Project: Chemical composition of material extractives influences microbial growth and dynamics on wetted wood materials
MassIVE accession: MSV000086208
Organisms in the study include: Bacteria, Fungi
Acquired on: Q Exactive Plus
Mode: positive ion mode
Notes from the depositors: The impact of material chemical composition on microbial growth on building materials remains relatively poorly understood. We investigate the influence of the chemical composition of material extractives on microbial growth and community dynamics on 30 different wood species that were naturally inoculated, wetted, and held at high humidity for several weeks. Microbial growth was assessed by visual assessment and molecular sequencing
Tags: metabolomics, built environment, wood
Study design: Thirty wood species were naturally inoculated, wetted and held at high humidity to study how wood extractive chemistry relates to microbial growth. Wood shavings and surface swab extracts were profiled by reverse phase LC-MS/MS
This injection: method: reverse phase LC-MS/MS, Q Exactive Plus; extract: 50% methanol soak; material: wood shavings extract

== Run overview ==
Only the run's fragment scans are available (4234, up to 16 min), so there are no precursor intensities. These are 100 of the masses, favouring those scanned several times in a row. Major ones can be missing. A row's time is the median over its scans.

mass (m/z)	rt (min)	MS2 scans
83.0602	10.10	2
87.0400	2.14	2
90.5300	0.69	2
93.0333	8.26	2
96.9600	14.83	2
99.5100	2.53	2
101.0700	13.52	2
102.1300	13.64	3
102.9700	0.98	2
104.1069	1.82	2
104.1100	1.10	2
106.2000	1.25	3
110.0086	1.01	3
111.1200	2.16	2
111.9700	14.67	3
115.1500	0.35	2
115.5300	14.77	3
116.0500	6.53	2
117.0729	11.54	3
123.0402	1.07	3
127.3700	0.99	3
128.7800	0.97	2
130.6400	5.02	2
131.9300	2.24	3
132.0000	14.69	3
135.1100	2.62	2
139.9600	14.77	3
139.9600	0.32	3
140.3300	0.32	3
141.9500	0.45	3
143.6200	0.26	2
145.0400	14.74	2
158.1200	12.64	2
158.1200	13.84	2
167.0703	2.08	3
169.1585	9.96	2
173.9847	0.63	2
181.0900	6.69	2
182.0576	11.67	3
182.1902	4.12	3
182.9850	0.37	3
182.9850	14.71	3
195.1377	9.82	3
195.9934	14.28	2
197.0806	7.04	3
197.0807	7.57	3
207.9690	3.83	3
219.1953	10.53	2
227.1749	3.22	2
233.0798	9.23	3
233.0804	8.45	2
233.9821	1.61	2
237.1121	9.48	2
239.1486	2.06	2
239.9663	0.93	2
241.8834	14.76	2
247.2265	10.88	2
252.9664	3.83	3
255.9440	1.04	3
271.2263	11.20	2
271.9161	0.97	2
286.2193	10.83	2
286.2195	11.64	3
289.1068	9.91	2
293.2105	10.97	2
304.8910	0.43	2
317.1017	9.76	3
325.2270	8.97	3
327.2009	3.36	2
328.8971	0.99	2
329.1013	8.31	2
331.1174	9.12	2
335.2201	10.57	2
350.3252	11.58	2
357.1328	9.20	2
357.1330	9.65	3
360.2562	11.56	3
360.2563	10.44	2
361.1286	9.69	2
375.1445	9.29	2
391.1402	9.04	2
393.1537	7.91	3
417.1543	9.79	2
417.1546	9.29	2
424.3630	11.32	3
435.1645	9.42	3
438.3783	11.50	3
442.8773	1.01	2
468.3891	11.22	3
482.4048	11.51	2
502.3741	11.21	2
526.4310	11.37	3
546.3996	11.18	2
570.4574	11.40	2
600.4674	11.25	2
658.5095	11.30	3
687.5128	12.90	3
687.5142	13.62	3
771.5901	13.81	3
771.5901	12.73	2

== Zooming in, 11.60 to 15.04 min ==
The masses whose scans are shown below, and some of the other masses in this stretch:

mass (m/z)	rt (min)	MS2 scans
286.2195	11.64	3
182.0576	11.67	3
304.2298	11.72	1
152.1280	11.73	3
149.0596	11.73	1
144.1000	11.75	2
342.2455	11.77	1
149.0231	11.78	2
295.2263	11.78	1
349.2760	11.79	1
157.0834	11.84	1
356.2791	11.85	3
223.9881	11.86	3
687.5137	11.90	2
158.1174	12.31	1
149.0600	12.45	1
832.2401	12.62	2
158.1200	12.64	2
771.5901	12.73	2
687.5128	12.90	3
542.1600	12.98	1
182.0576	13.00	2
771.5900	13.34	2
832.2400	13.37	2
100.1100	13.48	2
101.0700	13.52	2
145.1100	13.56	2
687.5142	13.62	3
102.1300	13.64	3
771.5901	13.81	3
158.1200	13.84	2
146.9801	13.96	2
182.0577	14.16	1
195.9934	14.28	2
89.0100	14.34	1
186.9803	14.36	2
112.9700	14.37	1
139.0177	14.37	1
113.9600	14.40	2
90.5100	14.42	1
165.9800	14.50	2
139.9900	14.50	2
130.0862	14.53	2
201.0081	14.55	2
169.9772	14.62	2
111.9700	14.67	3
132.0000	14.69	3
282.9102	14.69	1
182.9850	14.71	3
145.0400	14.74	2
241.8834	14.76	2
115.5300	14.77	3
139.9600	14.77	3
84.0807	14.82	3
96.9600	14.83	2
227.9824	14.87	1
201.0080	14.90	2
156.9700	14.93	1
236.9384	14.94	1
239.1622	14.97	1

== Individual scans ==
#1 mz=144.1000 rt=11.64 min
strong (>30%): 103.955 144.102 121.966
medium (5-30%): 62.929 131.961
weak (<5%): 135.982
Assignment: Reads as inorganic or metal-containing ion.

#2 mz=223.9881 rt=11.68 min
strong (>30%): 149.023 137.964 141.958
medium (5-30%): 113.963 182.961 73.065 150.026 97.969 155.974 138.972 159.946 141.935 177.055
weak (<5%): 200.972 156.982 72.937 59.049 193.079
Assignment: Reads as inorganic or metal-containing ion.

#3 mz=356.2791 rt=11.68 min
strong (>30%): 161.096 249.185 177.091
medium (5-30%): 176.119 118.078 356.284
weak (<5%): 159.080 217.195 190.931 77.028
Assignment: Tentatively 1,4-bis(2-tert-butylperoxypropan-2-yl)benzene, CC(C)(C)OOC(C)(C)c1ccc(C(C)(C)OOC(C)(C)C)cc1 (C20H34O4, [M+NH4]+).
Chance of each structure for C20H34O4 [M+NH4]+:
  1,4-bis(2-tert-butylperoxypropan-2-yl)benzene, CC(C)(C)OOC(C)(C)c1ccc(C(C)(C)OOC(C)(C)C)cc1 56%
  other 44%
Peak formulas, by exact mass:
  159.080 C11H11O+
  161.096 C11H13O+
  177.091 C11H13O2+

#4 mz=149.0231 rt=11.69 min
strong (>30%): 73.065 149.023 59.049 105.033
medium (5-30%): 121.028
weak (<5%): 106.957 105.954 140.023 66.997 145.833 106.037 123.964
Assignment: The ion is C8H5O3+. A better scan would help confirm this.

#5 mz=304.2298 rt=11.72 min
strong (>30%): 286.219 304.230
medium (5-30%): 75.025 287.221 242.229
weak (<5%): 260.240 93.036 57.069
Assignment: Ranked ion formulas (unconfirmed): C19H30NO2+, score 0.77; C16H34NO2S+, score 0.23. If right, neutral C19H29NO2, [M+H]+. Mass differences fit H2O to 286.219.

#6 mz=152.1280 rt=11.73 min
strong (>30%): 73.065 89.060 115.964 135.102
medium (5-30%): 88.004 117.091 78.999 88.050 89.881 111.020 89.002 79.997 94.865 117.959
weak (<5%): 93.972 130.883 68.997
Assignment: Tentatively 2-(2-Ethoxyethoxy)ethanol, CCOCCOCCO (C6H14O3, [M+NH4]+). Class: Organooxygen compounds.
Chance of each structure for C6H14O3 [M+NH4]+:
  2-(2-Ethoxyethoxy)ethanol, CCOCCOCCO 56%
  other 44%
Peak formulas, by exact mass:
  73.065 C4H9O+
  89.060 C4H9O2+
  117.091 C6H13O2+ (loss of H2O + NH3)
  135.102 C6H15O3+ (loss of NH3)

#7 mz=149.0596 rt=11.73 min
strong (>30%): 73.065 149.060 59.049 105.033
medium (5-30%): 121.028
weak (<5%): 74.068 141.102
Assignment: The ion is C9H9O2+.

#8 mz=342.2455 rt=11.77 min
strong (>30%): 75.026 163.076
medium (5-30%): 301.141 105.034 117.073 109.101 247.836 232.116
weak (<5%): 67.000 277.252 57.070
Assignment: Ranked ion formulas (unconfirmed): C19H36NO2S+, score 0.67. If right, neutral C19H35NO2S, [M+H]+. Assuming C19H36NO2S+: fragment formulas: 277.252 C19H33O+, 163.076 C10H11O2+, 117.073 C6H13S+, 109.101 C8H13+, 105.034 C7H5O+, 75.026 C3H7S+, 57.070 C4H9+.

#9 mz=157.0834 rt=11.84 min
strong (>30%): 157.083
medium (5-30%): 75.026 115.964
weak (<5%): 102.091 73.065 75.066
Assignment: The ion is C6H14NaO3+. This ion alone may not settle the call.

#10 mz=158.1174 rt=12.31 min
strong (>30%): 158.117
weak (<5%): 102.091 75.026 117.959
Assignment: C8H16NO2+; most likely C8H15NO2 as [M+H]+. No structure assigned.

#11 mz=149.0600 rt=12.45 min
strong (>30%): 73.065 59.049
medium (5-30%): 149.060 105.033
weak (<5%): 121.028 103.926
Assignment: C9H9O2+; most likely C9H8O2 as [M+H]+. No structure assigned.

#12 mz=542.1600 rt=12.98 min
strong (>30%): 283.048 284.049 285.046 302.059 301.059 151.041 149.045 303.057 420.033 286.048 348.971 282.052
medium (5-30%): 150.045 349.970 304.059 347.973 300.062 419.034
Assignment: Ranked ion formulas (unconfirmed): C22H28N3O13+, score 0.09.

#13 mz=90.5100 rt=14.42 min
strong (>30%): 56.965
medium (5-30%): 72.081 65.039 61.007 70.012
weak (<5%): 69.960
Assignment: No annotation.

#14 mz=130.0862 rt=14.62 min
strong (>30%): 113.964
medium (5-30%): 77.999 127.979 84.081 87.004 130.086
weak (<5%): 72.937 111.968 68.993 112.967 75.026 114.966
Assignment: Ion formula probably C6H12NO2+. The call may need more than this one scan. Much of the strong signal is not assigned to this ion.

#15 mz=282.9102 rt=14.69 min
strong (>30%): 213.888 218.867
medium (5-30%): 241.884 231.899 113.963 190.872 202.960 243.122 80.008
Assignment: Reads as inorganic or metal-containing ion.

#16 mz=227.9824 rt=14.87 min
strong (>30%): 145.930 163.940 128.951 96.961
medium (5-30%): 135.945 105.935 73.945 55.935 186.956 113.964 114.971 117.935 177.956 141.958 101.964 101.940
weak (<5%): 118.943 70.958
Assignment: Reads as inorganic or metal-containing ion.

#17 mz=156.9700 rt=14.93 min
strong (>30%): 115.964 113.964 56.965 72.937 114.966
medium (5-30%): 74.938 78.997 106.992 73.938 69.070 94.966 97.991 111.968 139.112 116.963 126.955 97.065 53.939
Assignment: Mass differences fit HNCO to 113.964.

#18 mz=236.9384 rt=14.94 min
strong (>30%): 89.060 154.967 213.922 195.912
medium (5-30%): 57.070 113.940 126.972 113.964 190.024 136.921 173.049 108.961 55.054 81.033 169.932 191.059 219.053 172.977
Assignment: Reads as inorganic or metal-containing ion.

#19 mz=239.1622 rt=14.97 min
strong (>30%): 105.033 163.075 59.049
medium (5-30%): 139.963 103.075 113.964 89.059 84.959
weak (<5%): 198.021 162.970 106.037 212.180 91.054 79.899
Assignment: Fragments with one fitting formula: 89.059 C4H9O2+, 59.049 C3H7O+.

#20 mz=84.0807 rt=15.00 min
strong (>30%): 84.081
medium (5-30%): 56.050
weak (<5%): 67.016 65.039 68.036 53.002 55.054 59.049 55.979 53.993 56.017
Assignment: C5H10N+; most likely C5H9N as [M+H]+. No structure assigned.

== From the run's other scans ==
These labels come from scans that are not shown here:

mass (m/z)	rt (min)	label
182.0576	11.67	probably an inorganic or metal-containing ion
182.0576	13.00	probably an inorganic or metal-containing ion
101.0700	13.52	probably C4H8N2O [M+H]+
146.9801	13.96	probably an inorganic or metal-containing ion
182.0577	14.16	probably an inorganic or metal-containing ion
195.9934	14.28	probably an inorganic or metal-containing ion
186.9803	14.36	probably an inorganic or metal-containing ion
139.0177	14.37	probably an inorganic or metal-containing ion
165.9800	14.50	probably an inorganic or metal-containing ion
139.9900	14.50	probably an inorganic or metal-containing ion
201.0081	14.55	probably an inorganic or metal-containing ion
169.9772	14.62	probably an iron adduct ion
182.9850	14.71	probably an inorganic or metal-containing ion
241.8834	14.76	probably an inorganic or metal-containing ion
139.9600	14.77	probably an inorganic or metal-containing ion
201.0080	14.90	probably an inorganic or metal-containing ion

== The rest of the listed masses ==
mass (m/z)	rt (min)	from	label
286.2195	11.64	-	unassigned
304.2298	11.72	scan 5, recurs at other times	unassigned (perhaps background, or a peak's tail)
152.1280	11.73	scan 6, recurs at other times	tentatively 2-(2-Ethoxyethoxy)ethanol, C6H14O3 [M+NH4]+, usually a lab contaminant (perhaps background, or a peak's tail)
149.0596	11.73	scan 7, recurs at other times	probably C9H9O2+ (perhaps background, or a peak's tail)
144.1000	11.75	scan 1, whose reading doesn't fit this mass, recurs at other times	unassigned (perhaps background, or a peak's tail)
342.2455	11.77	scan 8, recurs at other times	unassigned (perhaps background, or a peak's tail)
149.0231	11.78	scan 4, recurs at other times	probably C8H5O3+ (perhaps background, or a peak's tail)
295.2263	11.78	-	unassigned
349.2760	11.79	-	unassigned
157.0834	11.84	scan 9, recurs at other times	probably C6H14NaO3+ (perhaps background, or a peak's tail)
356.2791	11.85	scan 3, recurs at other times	tentatively 1,4-bis(2-tert-butylperoxypropan-2-yl)benzene, C20H34O4 [M+NH4]+, usually a lab contaminant (perhaps background, or a peak's tail)
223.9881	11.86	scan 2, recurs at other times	probably an inorganic or metal-containing ion (perhaps background, or a peak's tail)
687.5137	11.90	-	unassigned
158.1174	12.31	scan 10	probably C8H15NO2 [M+H]+
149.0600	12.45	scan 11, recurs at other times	probably C9H8O2 [M+H]+ (perhaps background, or a peak's tail)
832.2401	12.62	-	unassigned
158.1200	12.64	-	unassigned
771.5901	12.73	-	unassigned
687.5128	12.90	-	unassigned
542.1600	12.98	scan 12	unassigned
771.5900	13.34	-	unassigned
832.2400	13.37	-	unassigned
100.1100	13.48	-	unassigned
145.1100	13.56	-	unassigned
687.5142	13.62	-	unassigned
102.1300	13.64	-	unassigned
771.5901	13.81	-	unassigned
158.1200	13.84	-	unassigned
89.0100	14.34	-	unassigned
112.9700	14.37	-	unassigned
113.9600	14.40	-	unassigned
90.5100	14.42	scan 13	unassigned
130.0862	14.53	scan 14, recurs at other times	tentatively C6H12NO2+ (the spectrum may be mixed) (perhaps background, or a peak's tail)
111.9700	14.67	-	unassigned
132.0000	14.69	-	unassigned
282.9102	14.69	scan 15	probably an inorganic or metal-containing ion
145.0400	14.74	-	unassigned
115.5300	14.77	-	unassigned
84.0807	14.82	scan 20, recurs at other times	probably C5H9N [M+H]+ (perhaps background, or a peak's tail)
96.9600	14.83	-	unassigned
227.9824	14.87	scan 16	probably an inorganic or metal-containing ion
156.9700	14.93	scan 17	unassigned
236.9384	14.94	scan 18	probably an inorganic or metal-containing ion
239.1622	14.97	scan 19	unassigned